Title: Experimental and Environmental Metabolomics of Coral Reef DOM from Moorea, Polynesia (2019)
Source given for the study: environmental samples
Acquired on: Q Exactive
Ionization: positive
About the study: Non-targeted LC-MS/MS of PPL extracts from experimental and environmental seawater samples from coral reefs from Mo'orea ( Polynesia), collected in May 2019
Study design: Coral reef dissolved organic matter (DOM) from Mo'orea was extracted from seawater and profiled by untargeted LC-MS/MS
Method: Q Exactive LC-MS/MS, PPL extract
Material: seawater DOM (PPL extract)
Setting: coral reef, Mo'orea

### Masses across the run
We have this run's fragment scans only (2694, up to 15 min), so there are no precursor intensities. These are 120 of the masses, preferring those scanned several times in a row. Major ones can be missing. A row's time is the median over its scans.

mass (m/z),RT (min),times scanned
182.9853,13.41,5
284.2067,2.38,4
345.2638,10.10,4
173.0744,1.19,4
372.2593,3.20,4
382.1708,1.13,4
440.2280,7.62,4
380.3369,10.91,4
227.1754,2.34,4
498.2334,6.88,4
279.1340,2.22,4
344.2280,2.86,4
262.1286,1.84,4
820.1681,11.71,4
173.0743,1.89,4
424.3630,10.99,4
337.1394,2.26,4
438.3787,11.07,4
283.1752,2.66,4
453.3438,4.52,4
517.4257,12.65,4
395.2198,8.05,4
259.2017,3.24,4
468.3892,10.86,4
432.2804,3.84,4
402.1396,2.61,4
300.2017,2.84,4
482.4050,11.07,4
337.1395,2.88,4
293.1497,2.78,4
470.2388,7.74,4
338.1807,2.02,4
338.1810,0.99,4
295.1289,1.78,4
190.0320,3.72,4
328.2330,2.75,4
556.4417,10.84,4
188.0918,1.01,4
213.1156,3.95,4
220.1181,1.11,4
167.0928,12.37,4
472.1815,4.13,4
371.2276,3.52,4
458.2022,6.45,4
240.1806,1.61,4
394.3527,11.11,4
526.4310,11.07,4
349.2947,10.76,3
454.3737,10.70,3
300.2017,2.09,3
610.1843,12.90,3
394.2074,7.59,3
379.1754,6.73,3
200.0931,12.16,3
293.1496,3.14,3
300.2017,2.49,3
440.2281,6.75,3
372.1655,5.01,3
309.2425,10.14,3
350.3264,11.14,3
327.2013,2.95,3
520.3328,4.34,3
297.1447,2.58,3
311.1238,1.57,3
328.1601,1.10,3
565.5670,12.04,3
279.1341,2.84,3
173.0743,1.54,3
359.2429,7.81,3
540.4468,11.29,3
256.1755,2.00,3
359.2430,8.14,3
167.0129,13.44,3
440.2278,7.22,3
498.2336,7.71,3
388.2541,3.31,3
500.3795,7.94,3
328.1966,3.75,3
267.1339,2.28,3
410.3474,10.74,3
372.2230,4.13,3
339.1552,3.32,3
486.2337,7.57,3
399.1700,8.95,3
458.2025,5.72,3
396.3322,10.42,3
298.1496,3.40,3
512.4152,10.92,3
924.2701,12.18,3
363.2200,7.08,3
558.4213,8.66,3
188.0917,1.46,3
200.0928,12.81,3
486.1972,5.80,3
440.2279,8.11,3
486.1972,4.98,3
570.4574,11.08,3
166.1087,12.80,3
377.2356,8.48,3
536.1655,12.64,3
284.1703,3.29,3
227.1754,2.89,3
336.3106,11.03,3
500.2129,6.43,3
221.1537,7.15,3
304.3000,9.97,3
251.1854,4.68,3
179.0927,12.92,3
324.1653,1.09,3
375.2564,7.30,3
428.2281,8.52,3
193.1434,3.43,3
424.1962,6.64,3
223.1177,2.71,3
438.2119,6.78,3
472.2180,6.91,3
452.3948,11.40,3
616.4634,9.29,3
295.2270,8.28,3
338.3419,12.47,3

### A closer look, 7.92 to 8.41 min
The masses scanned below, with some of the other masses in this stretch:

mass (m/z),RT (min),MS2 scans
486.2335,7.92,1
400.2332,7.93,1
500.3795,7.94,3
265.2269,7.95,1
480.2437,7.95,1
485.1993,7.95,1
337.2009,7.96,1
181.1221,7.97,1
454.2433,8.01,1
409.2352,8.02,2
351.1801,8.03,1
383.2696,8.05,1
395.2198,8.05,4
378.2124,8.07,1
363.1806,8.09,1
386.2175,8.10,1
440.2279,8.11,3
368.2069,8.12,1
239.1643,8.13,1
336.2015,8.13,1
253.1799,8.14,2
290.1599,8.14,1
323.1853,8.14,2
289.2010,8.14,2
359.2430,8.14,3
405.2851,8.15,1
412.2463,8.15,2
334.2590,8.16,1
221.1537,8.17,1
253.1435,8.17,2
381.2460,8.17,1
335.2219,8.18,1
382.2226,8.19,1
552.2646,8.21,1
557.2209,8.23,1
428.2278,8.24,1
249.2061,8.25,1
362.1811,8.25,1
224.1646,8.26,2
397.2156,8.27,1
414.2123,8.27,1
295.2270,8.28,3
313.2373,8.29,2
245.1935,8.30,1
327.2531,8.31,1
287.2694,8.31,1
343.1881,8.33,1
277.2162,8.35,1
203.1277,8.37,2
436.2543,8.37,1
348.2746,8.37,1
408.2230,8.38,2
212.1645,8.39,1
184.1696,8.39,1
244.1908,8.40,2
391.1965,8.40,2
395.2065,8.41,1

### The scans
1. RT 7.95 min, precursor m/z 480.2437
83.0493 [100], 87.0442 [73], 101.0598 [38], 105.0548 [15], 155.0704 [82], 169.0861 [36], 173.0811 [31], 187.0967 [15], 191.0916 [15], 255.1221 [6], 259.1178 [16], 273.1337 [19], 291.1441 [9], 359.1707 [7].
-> Likely formula C21H34O11 ([M+NH4]+, ion C21H38NO11+). (p = 1.00). Class: Carboxylic acids and derivatives.
Peak formulas, by exact mass: 83.0493 = C5H7O+; 87.0442 = C4H7O2+; 101.0598 = C5H9O2+; 105.0548 = C4H9O3+; 155.0704 = C8H11O3+; 169.0861 = C9H13O3+; 173.0811 = C8H13O4+; 187.0967 = C9H15O4+; 191.0916 = C8H15O5+; 255.1221 = C13H19O5+; 259.1178 = C12H19O6+; 273.1337 = C13H21O6+; 291.1441 = C13H23O7+; 359.1707 = C17H27O8+

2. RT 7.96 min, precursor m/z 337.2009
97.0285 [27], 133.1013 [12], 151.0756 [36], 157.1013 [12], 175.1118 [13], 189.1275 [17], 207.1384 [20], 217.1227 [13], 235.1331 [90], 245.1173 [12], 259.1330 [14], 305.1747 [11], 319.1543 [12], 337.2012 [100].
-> The ion is C19H29O5+. (p = 1.00).
Peak formulas, by exact mass: 97.0285 = C5H5O2+; 133.1013 = C10H13+; 151.0756 = C9H11O2+; 157.1013 = C12H13+; 175.1118 = C12H15O+; 189.1275 = C13H17O+; 207.1384 = C13H19O2+; 217.1227 = C14H17O2+; 235.1331 = C14H19O3+; 259.1330 = C16H19O3+; 305.1747 = C18H25O4+ loss of CH4O; 337.2012 = precursor

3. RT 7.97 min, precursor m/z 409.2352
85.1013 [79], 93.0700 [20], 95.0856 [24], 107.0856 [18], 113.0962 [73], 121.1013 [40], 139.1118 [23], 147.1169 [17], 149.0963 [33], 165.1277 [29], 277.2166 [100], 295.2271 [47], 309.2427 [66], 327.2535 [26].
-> Tentative formulas, best first: C19H38O7P+ 0.67. The first would be C19H37O7P as [M+H]+. Assuming C19H38O7P+: fragment formulas: 327.2535 C19H35O4+, 309.2427 C19H33O3+, 295.2271 C18H31O3+, 277.2166 C18H29O2+, 165.1277 C11H17O+, 149.0963 C10H13O+, 147.1169 C11H15+, 139.1118 C9H15O+, 121.1013 C9H13+, 113.0962 C7H13O+, 107.0856 C8H11+, 95.0856 C7H11+, 93.0700 C7H9+, 85.1013 C6H13+.

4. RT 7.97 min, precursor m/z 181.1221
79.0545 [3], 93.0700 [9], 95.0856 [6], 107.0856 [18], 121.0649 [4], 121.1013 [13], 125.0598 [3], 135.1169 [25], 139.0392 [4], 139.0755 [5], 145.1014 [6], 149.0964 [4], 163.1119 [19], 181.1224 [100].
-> Neutral formula C11H16O2 ([M+H]+); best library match Dihydroactinidiolide, SMILES CC1(C)CCCC2(C)OC(=O)C=C12. (Benzofurans).
Peak formulas, by exact mass: 79.0545 = C6H7+; 93.0700 = C7H9+ loss of C4H8O2; 95.0856 = C7H11+ loss of C4H6O2; 107.0856 = C8H11+ loss of C3H6O2; 121.0649 = C8H9O+ loss of C3H8O; 121.1013 = C9H13+ loss of C2H4O2; 125.0598 = C7H9O2+ loss of C4H8; 135.1169 = C10H15+ loss of CH2O2; 139.0755 = C8H11O2+ loss of C3H6; 145.1014 = C11H13+ loss of 2 H2O; 163.1119 = C11H15O+ loss of H2O; 181.1224 = precursor

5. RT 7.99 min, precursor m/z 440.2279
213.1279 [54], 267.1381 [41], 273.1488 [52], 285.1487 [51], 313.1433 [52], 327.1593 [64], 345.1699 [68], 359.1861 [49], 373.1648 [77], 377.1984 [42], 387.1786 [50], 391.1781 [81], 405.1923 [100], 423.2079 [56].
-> Likely formula C22H30O8 ([M+NH4]+, ion C22H34NO8+). (p = 0.95).
Peak formulas, by exact mass: 213.1279 = C15H17O+; 273.1488 = C17H21O3+; 313.1433 = C19H21O4+; 327.1593 = C20H23O4+; 345.1699 = C20H25O5+; 359.1861 = C21H27O5+; 373.1648 = C21H25O6+; 405.1923 = C22H29O7+ loss of H2O + NH3

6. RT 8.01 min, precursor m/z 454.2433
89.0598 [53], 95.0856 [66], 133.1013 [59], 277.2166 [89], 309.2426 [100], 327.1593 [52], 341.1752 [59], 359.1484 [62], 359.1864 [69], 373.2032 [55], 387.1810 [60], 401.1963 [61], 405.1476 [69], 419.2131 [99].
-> Likely formula C23H32O8 ([M+NH4]+, ion C23H36NO8+). (p = 0.94).
Peak formulas, by exact mass: 89.0598 = C4H9O2+; 95.0856 = C7H11+; 133.1013 = C10H13+; 277.2166 = C18H29O2+; 309.2426 = C19H33O3+; 327.1593 = C20H23O4+; 341.1752 = C21H25O4+; 359.1484 = C20H23O6+; 359.1864 = C21H27O5+; 387.1810 = C22H27O6+; 401.1963 = C23H29O6+ loss of 2 H2O + NH3

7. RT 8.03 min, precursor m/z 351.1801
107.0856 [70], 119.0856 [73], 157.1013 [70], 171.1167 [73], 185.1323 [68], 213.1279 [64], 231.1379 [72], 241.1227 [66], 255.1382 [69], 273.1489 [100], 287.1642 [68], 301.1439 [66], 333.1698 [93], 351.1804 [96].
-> The ion is C19H27O6+. (p = 1.00).
Peak formulas, by exact mass: 107.0856 = C8H11+; 119.0856 = C9H11+; 157.1013 = C12H13+; 171.1167 = C13H15+; 185.1323 = C14H17+; 213.1279 = C15H17O+; 231.1379 = C15H19O2+; 241.1227 = C16H17O2+; 255.1382 = C17H19O2+; 273.1489 = C17H21O3+ loss of C2H6O3; 287.1642 = C18H23O3+ loss of CH2O2 + H2O; 301.1439 = C18H21O4+; 333.1698 = C19H25O5+ loss of H2O; 351.1804 = precursor

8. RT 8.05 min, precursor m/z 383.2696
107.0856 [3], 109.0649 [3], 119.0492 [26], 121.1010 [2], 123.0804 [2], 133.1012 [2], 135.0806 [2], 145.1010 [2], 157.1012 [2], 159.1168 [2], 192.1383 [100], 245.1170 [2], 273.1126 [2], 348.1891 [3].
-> The ion is C24H35N2O2+. (p = 0.99). Class: Benzene and substituted derivatives.
Peak formulas, by exact mass: 119.0492 = C8H7O+; 192.1383 = C12H18NO+

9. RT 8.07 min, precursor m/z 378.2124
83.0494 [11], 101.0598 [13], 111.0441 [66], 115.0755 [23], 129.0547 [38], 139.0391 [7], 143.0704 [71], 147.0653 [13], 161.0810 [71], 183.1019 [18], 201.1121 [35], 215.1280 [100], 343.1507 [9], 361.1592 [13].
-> Likely formula C17H28O8 ([M+NH4]+, ion C17H32NO8+). (p = 0.98). Class: Carboxylic acids and derivatives.
Ranked candidates for C17H28O8 [M+NH4]+: COC(=O)CCCCC(=O)OCCCCOC(=O)CCCCC(=O)O (in silico) 7%; O=C(O)CCCCCC(=O)OCCCCOC(=O)CCCCC(=O)O (in silico) 4%; something else 89%
Peak formulas, by exact mass: 83.0494 = C5H7O+; 101.0598 = C5H9O2+; 111.0441 = C6H7O2+; 115.0755 = C6H11O2+; 129.0547 = C6H9O3+; 139.0391 = C7H7O3+; 143.0704 = C7H11O3+; 147.0653 = C6H11O4+; 161.0810 = C7H13O4+; 183.1019 = C10H15O3+; 201.1121 = C10H17O4+; 215.1280 = C11H19O4+

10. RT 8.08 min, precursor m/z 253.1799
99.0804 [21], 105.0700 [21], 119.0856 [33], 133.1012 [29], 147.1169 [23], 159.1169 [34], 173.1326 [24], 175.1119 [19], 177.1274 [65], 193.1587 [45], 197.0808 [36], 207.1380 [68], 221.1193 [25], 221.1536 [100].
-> The ion is C15H25O3+. (p = 1.00).
Peak formulas, by exact mass: 99.0804 = C6H11O+; 105.0700 = C8H9+; 119.0856 = C9H11+; 133.1012 = C10H13+; 147.1169 = C11H15+; 159.1169 = C12H15+; 173.1326 = C13H17+; 175.1119 = C12H15O+; 177.1274 = C12H17O+ loss of C3H8O2; 193.1587 = C13H21O+ loss of C2H4O2; 207.1380 = C13H19O2+ loss of C2H6O; 221.1536 = C14H21O2+ loss of CH4O

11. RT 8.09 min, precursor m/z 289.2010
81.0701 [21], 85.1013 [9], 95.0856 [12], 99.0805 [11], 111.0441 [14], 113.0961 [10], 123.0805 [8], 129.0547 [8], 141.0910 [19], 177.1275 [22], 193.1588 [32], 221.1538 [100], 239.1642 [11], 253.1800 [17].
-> Likely formula C15H28O5 ([M+H]+, ion C15H29O5+). (p = 0.99).
Peak formulas, by exact mass: 81.0701 = C6H9+; 85.1013 = C6H13+; 95.0856 = C7H11+; 99.0805 = C6H11O+; 111.0441 = C6H7O2+; 113.0961 = C7H13O+; 123.0805 = C8H11O+; 129.0547 = C6H9O3+; 141.0910 = C8H13O2+; 177.1275 = C12H17O+; 193.1588 = C13H21O+; 221.1538 = C14H21O2+; 239.1642 = C14H23O3+; 253.1800 = C15H25O3+ loss of 2 H2O

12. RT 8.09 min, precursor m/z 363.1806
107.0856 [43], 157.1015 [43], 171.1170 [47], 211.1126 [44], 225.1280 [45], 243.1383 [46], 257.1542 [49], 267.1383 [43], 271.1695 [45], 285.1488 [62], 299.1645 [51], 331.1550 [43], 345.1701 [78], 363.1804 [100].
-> The ion is C20H27O6+. (p = 1.00).
Peak formulas, by exact mass: 107.0856 = C8H11+; 157.1015 = C12H13+; 171.1170 = C13H15+; 211.1126 = C15H15O+; 225.1280 = C16H17O+; 243.1383 = C16H19O2+; 257.1542 = C17H21O2+; 267.1383 = C18H19O2+; 271.1695 = C18H23O2+ loss of C2H4O4; 285.1488 = C18H21O3+ loss of C2H6O3; 299.1645 = C19H23O3+ loss of CH2O2 + H2O; 331.1550 = C19H23O5+ loss of CH4O; 345.1701 = C20H25O5+ loss of H2O; 363.1804 = precursor

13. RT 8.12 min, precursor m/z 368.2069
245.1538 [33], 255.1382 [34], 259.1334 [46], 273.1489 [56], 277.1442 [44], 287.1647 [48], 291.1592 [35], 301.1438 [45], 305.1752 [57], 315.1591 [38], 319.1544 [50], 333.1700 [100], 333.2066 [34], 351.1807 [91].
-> Likely formula C19H26O6 ([M+NH4]+, ion C19H30NO6+). (p = 0.99).
Peak formulas, by exact mass: 245.1538 = C16H21O2+; 255.1382 = C17H19O2+; 259.1334 = C16H19O3+; 273.1489 = C17H21O3+; 277.1442 = C16H21O4+ loss of C3H9NO2; 287.1647 = C18H23O3+; 291.1592 = C17H23O4+ loss of C2H7NO2; 301.1438 = C18H21O4+; 305.1752 = C18H25O4+ loss of CH5NO2; 315.1591 = C19H23O4+ loss of 2 H2O + NH3; 319.1544 = C18H23O5+; 333.1700 = C19H25O5+ loss of H2O + NH3; 351.1807 = C19H27O6+ loss of NH3

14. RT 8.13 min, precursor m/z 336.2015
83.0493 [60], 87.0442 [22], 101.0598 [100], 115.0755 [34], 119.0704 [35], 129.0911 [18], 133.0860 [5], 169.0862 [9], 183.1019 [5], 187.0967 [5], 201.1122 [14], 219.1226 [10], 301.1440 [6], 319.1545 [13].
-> Likely formula C15H26O7 ([M+NH4]+, ion C15H30NO7+). (p = 0.94).
Peak formulas, by exact mass: 83.0493 = C5H7O+; 87.0442 = C4H7O2+; 101.0598 = C5H9O2+; 115.0755 = C6H11O2+; 119.0704 = C5H11O3+; 129.0911 = C7H13O2+; 133.0860 = C6H13O3+; 169.0862 = C9H13O3+; 183.1019 = C10H15O3+; 187.0967 = C9H15O4+; 201.1122 = C10H17O4+; 219.1226 = C10H19O5+

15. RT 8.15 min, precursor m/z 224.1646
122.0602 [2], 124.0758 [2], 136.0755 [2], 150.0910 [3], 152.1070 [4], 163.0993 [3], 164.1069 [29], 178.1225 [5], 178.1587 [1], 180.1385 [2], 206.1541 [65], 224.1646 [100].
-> The ion is C13H22NO2+. (p = 1.00).
Peak formulas, by exact mass: 152.1070 = C9H14NO+ loss of C4H8O; 164.1069 = C10H14NO+ loss of C3H8O; 178.1225 = C11H16NO+ loss of C2H6O; 206.1541 = C13H20NO+ loss of H2O; 224.1646 = precursor

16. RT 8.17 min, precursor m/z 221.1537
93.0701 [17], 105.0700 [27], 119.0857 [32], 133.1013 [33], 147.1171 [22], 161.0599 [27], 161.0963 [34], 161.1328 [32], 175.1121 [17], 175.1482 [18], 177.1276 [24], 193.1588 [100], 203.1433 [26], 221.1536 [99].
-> The ion is C14H21O2+. (p = 1.00).
Peak formulas, by exact mass: 93.0701 = C7H9+; 105.0700 = C8H9+; 119.0857 = C9H11+; 133.1013 = C10H13+ loss of C4H8O2; 147.1171 = C11H15+ loss of C3H6O2; 161.0963 = C11H13O+ loss of C3H8O; 161.1328 = C12H17+ loss of C2H4O2; 175.1121 = C12H15O+ loss of C2H6O; 175.1482 = C13H19+ loss of CH2O2; 177.1276 = C12H17O+ loss of C2H4O; 193.1588 = C13H21O+ loss of CO; 203.1433 = C14H19O+ loss of H2O; 221.1536 = precursor

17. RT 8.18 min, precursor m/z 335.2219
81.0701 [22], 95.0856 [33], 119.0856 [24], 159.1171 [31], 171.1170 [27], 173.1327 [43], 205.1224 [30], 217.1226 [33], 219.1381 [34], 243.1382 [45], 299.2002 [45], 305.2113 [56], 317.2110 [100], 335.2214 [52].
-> Likely formula C20H30O4 ([M+H]+, ion C20H31O4+). (p = 0.83).
Peak formulas, by exact mass: 81.0701 = C6H9+; 95.0856 = C7H11+; 119.0856 = C9H11+; 159.1171 = C12H15+; 171.1170 = C13H15+; 173.1327 = C13H17+; 205.1224 = C13H17O2+; 217.1226 = C14H17O2+; 219.1381 = C14H19O2+; 299.2002 = C20H27O2+ loss of 2 H2O; 305.2113 = C19H29O3+ loss of CH2O; 317.2110 = C20H29O3+ loss of H2O; 335.2214 = precursor

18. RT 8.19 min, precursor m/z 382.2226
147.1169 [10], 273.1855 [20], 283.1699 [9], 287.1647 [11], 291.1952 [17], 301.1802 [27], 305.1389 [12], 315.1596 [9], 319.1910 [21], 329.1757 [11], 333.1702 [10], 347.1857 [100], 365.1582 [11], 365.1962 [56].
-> Likely formula C20H28O6 ([M+NH4]+, ion C20H32NO6+). (p = 0.97).
Peak formulas, by exact mass: 147.1169 = C11H15+; 273.1855 = C18H25O2+; 283.1699 = C19H23O2+; 287.1647 = C18H23O3+; 291.1952 = C18H27O3+ loss of C2H5NO3; 301.1802 = C19H25O3+; 305.1389 = C17H21O5+; 315.1596 = C19H23O4+; 319.1910 = C19H27O4+ loss of CH5NO2; 329.1757 = C20H25O4+ loss of 2 H2O + NH3; 333.1702 = C19H25O5+; 347.1857 = C20H27O5+ loss of H2O + NH3; 365.1962 = C20H29O6+ loss of NH3

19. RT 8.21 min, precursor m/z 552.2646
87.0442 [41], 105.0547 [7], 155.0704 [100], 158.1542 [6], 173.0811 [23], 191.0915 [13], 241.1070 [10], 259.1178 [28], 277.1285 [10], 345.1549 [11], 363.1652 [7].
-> The ion is C24H42NO13+. (p = 1.00). Class: Carboxylic acids and derivatives.
Peak formulas, by exact mass: 87.0442 = C4H7O2+; 105.0547 = C4H9O3+; 155.0704 = C8H11O3+; 158.1542 = C9H20NO+; 173.0811 = C8H13O4+; 191.0915 = C8H15O5+; 241.1070 = C12H17O5+; 259.1178 = C12H19O6+; 277.1285 = C12H21O7+; 345.1549 = C16H25O8+; 363.1652 = C16H27O9+

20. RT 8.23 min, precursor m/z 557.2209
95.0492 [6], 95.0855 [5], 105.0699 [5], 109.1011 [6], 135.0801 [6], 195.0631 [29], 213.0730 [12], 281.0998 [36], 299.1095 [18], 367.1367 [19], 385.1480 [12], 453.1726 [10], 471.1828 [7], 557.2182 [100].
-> [M+Na]+ of C24H38O13; best candidate, uncertain: CC(O)CC(=O)OC(C)CC(=O)OC(C)CC(=O)OC(C)CC(=O)OC(C)CC(=O)OC(C)CC(=O)O. (p = 0.51). Class: Carboxylic acids and derivatives.
Ranked candidates for C24H38O13 [M+Na]+: CC(O)CC(=O)OC(C)CC(=O)OC(C)CC(=O)OC(C)CC(=O)OC(C)CC(=O)OC(C)CC(=O)O 51%; something else 49%
Peak formulas, by exact mass: 95.0492 = C6H7O+; 95.0855 = C7H11+; 105.0699 = C8H9+; 109.1011 = C8H13+; 135.0801 = C9H11O+; 195.0631 = C8H12NaO4+; 213.0730 = C8H14NaO5+; 281.0998 = C12H18NaO6+; 299.1095 = C12H20NaO7+; 367.1367 = C16H24NaO8+; 385.1480 = C16H26NaO9+; 453.1726 = C20H30NaO10+; 471.1828 = C20H32NaO11+ loss of C4H6O2; 557.2182 = precursor

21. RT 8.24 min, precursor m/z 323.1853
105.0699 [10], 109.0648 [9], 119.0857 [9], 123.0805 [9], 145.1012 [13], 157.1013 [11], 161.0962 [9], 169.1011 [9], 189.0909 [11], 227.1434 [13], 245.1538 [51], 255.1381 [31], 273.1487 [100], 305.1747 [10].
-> Likely formula C18H26O5 ([M+H]+, ion C18H27O5+). (p = 0.89).
Peak formulas, by exact mass: 105.0699 = C8H9+; 109.0648 = C7H9O+; 119.0857 = C9H11+; 123.0805 = C8H11O+; 145.1012 = C11H13+; 157.1013 = C12H13+; 161.0962 = C11H13O+; 169.1011 = C13H13+; 189.0909 = C12H13O2+; 227.1434 = C16H19O+; 245.1538 = C16H21O2+ loss of C2H6O3; 255.1381 = C17H19O2+; 273.1487 = C17H21O3+; 305.1747 = C18H25O4+ loss of H2O

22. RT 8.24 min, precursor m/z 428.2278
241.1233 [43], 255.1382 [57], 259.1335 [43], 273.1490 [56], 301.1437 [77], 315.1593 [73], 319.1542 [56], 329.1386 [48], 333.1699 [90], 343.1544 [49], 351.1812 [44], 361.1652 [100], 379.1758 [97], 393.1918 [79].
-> Likely formula C21H30O8 ([M+NH4]+, ion C21H34NO8+). (p = 0.95).
Peak formulas, by exact mass: 301.1437 = C18H21O4+; 315.1593 = C19H23O4+; 319.1542 = C18H23O5+; 329.1386 = C19H21O5+; 333.1699 = C19H25O5+; 343.1544 = C20H23O5+; 351.1812 = C19H27O6+ loss of C2H7NO2; 361.1652 = C20H25O6+; 379.1758 = C20H27O7+; 393.1918 = C21H29O7+ loss of H2O + NH3

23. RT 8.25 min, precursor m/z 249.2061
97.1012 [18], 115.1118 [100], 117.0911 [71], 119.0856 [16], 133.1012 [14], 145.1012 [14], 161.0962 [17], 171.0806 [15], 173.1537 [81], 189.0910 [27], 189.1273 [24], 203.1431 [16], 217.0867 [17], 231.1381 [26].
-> Likely formula C13H28O4 ([M+H]+, ion C13H29O4+). (p = 0.99). Class: Organooxygen compounds.
Peak formulas, by exact mass: 97.1012 = C7H13+; 115.1118 = C7H15O+; 117.0911 = C6H13O2+; 119.0856 = C9H11+; 133.1012 = C10H13+; 173.1537 = C10H21O2+ loss of C3H8O2

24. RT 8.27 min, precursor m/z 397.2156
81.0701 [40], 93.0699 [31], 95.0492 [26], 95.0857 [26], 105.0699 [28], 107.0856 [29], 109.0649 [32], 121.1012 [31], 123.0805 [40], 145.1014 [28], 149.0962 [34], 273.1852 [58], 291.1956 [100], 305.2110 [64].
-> Best ion formula, uncertain: C20H33N2O4S+. (p = 0.56).
Peak formulas, by exact mass: 81.0701 = C6H9+; 93.0699 = C7H9+; 95.0492 = C6H7O+; 95.0857 = C7H11+; 105.0699 = C8H9+; 107.0856 = C8H11+; 109.0649 = C7H9O+; 121.1012 = C9H13+; 123.0805 = C8H11O+; 145.1014 = C11H13+; 149.0962 = C10H13O+; 273.1852 = C18H25O2+; 291.1956 = C18H27O3+; 305.2110 = C19H29O3+ loss of CH4N2OS

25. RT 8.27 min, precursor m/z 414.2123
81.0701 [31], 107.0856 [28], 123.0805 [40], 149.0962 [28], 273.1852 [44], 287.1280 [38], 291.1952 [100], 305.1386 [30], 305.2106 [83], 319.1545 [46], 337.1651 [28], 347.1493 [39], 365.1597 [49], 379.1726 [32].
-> Likely formula C20H28O8 ([M+NH4]+, ion C20H32NO8+). (p = 0.99).
Peak formulas, by exact mass: 81.0701 = C6H9+; 107.0856 = C8H11+; 123.0805 = C8H11O+; 149.0962 = C10H13O+; 273.1852 = C18H25O2+; 287.1280 = C17H19O4+; 291.1952 = C18H27O3+; 305.1386 = C17H21O5+; 305.2106 = C19H29O3+; 319.1545 = C18H23O5+; 337.1651 = C18H25O6+ loss of C2H7NO2; 347.1493 = C19H23O6+; 365.1597 = C19H25O7+

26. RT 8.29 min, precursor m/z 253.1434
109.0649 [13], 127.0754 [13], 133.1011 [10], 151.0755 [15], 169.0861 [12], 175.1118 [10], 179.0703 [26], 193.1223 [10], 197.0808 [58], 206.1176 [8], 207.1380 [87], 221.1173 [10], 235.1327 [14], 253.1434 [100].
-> Likely formula C14H20O4 ([M+H]+, ion C14H21O4+). (p = 0.91).
Peak formulas, by exact mass: 109.0649 = C7H9O+; 127.0754 = C7H11O2+; 133.1011 = C10H13+; 151.0755 = C9H11O2+; 169.0861 = C9H13O3+ loss of C5H8O; 175.1118 = C12H15O+ loss of C2H6O3; 179.0703 = C10H11O3+ loss of C4H10O; 193.1223 = C12H17O2+ loss of C2H4O2; 197.0808 = C10H13O4+ loss of C4H8; 207.1380 = C13H19O2+ loss of CH2O2; 221.1173 = C13H17O3+ loss of CH4O; 235.1327 = C14H19O3+ loss of H2O; 253.1434 = precursor

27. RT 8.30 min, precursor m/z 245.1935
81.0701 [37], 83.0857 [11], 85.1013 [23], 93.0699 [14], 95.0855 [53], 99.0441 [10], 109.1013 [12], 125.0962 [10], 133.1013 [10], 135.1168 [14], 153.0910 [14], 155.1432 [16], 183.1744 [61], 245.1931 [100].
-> Best ion formula, uncertain: C14H29OS+. (p = 0.56).
Ranked candidates for C14H29OS [M]+: CCCCCCCCCC(=O)CC[S+](C)C (in silico) 16%; something else 84%
Peak formulas, by exact mass: 81.0701 = C6H9+; 83.0857 = C6H11+; 85.1013 = C6H13+; 93.0699 = C7H9+; 95.0855 = C7H11+; 109.1013 = C8H13+; 125.0962 = C8H13O+; 155.1432 = C10H19O+ loss of C4H10S; 183.1744 = C12H23O+ loss of C2H6S; 245.1931 = precursor

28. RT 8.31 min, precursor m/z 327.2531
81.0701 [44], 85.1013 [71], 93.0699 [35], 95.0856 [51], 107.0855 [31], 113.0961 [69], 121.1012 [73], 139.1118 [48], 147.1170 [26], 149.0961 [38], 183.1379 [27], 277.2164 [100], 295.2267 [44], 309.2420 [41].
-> Likely formula C19H34O4 ([M+H]+, ion C19H35O4+). (p = 0.94). Class: Fatty Acyls.
Peak formulas, by exact mass: 81.0701 = C6H9+; 85.1013 = C6H13+; 93.0699 = C7H9+; 95.0856 = C7H11+; 107.0855 = C8H11+; 113.0961 = C7H13O+; 121.1012 = C9H13+; 139.1118 = C9H15O+; 147.1170 = C11H15+; 149.0961 = C10H13O+; 183.1379 = C11H19O2+; 277.2164 = C18H29O2+; 295.2267 = C18H31O3+ loss of CH4O; 309.2420 = C19H33O3+ loss of H2O

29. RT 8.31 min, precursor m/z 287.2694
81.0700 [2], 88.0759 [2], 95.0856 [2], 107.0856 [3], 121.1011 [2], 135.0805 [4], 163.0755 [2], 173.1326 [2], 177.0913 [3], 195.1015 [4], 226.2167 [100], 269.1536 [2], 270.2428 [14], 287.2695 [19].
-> Likely formula C16H34N2O2 ([M+H]+, ion C16H35N2O2+). (p = 0.98).
Peak formulas, by exact mass: 226.2167 = C14H28NO+ loss of C2H7NO; 270.2428 = C16H32NO2+ loss of NH3; 287.2695 = precursor

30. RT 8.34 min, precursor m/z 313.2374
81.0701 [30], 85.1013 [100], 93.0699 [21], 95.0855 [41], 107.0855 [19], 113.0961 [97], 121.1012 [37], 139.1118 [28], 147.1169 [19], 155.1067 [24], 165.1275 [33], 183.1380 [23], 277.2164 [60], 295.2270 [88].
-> The ion is C18H33O4+. (p = 0.99).
Peak formulas, by exact mass: 81.0701 = C6H9+; 85.1013 = C6H13+; 93.0699 = C7H9+; 95.0855 = C7H11+; 107.0855 = C8H11+; 113.0961 = C7H13O+; 121.1012 = C9H13+; 139.1118 = C9H15O+; 147.1169 = C11H15+; 155.1067 = C9H15O2+; 165.1275 = C11H17O+; 183.1380 = C11H19O2+; 277.2164 = C18H29O2+ loss of 2 H2O; 295.2270 = C18H31O3+ loss of H2O

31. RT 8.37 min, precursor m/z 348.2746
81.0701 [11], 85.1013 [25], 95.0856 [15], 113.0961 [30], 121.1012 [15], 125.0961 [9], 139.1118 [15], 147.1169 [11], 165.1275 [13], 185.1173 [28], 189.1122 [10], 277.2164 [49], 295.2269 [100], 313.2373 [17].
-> Tentatively the lipid FA 18:1;O3 (C18H34O5, [M+NH4]+). (p = 0.58).
Peak formulas, by exact mass: 81.0701 = C6H9+; 85.1013 = C6H13+; 95.0856 = C7H11+; 113.0961 = C7H13O+; 121.1012 = C9H13+; 125.0961 = C8H13O+; 139.1118 = C9H15O+; 147.1169 = C11H15+; 165.1275 = C11H17O+; 185.1173 = C10H17O3+; 189.1122 = C9H17O4+; 277.2164 = C18H29O2+; 295.2269 = C18H31O3+ loss of 2 H2O + NH3; 313.2373 = C18H33O4+ loss of H2O + NH3

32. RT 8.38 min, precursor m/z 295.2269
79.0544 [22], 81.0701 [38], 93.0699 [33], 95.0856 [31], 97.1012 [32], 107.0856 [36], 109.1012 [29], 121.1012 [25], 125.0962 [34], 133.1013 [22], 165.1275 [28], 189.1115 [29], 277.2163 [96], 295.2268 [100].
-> The ion is C18H31O3+. (p = 1.00).
Peak formulas, by exact mass: 79.0544 = C6H7+; 81.0701 = C6H9+; 93.0699 = C7H9+; 95.0856 = C7H11+; 97.1012 = C7H13+; 107.0856 = C8H11+; 109.1012 = C8H13+; 121.1012 = C9H13+; 125.0962 = C8H13O+; 133.1013 = C10H13+; 165.1275 = C11H17O+; 277.2163 = C18H29O2+ loss of H2O; 295.2268 = precursor

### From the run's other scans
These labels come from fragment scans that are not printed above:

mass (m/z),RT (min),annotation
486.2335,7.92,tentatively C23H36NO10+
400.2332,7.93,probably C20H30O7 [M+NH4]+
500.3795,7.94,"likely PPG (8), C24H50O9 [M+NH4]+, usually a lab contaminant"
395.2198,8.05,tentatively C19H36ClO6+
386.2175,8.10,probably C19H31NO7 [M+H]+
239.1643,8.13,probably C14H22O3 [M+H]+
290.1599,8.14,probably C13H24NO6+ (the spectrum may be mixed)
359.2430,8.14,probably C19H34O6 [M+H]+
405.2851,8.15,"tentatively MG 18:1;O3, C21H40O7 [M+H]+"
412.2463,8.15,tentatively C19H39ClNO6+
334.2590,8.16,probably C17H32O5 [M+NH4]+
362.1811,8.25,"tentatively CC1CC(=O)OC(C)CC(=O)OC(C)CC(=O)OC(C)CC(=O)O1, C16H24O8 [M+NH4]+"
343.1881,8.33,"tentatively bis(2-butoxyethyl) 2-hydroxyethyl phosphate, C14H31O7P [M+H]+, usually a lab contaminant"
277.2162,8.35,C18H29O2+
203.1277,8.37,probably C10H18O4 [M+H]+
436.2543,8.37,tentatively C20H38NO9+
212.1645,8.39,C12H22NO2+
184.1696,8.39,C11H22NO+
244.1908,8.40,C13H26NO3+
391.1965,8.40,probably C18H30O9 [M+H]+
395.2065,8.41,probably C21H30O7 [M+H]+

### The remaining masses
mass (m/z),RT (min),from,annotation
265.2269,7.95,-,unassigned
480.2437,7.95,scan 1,probably C21H34O11 [M+NH4]+
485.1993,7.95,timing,probably [M+Na]+ of the molecule that gives 480.2437 (C21H34O11)
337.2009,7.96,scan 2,C19H29O5+
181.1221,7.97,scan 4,"putatively Dihydroactinidiolide, C11H16O2 [M+H]+"
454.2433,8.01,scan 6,probably C23H32O8 [M+NH4]+
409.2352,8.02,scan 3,unassigned
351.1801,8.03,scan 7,C19H27O6+
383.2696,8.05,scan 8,C24H35N2O2+
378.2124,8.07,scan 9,probably C17H28O8 [M+NH4]+
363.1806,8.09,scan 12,C20H27O6+
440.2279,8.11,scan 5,probably C22H30O8 [M+NH4]+
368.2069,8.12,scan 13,probably C19H26O6 [M+NH4]+
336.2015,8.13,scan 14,probably C15H26O7 [M+NH4]+
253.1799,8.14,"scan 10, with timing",probably [M+H-2H2O]+ of the molecule that gives 289.2010 (C15H28O5)
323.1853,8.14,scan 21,probably C18H26O5 [M+H]+
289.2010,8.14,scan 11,probably C15H28O5 [M+H]+
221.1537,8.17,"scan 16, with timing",probably [M+H-H2O]+ of the molecule that gives 239.1643 (C14H22O3)
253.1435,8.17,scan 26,probably C14H20O4 [M+H]+
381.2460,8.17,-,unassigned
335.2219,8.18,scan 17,probably C20H30O4 [M+H]+
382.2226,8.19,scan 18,probably C20H28O6 [M+NH4]+
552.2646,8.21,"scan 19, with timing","probably [M+NH4]+ of the molecule that gives 557.2209 (C24H38O13), usually a lab contaminant"
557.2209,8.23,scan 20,"tentatively CC(O)CC(=O)OC(C)CC(=O)OC(C)CC(=O)OC(C)CC(=O)OC(C)CC(=O)OC(C)CC(=O)O, C24H38O13 [M+Na]+, usually a lab contaminant"
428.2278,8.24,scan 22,probably C21H30O8 [M+NH4]+
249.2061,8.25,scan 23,probably C13H28O4 [M+H]+
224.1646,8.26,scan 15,C13H22NO2+
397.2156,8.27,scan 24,tentatively C20H33N2O4S+
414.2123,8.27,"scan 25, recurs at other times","probably C20H28O8 [M+NH4]+ (perhaps background, or a peak's tail)"
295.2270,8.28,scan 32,C18H31O3+
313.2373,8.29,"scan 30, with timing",probably [M+H-H2O]+ of the molecule that gives 348.2746 (tentatively FA 18:1;O3)
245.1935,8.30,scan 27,tentatively C14H29OS+
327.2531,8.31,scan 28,probably C19H34O4 [M+H]+
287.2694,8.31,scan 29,probably C16H34N2O2 [M+H]+
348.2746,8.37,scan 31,"tentatively FA 18:1;O3, C18H34O5 [M+NH4]+"
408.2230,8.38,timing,probably [M+NH4]+ of the molecule that gives 391.1965 (C18H30O9)

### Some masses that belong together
- At 7.95 min, 2 masses probably come from one molecule, C21H34O11: 480.2437 [M+NH4]+ and 485.1993 [M+Na]+.
- At 8.13 min, 2 masses probably come from one molecule, C14H22O3: 239.1643 [M+H]+ and 221.1537 [M+H-H2O]+.
- At 8.14 min, 2 masses probably come from one molecule, C15H28O5: 289.2010 [M+H]+ and 253.1799 [M+H-2H2O]+.
- At 8.23 min, 2 masses probably come from one molecule, tentatively CC(O)CC(=O)OC(C)CC(=O)OC(C)CC(=O)OC(C)CC(=O)OC(C)CC(=O)OC(C)CC(=O)O (C24H38O13), usually a lab contaminant: 557.2209 [M+Na]+ and 552.2646 [M+NH4]+.
- At 8.37 min, 2 masses probably come from one molecule, tentatively FA 18:1;O3 (C18H34O5): 348.2746 [M+NH4]+ and 313.2373 [M+H-H2O]+.
- At 8.40 min, 2 masses probably come from one molecule, C18H30O9: 391.1965 [M+H]+ and 408.2230 [M+NH4]+.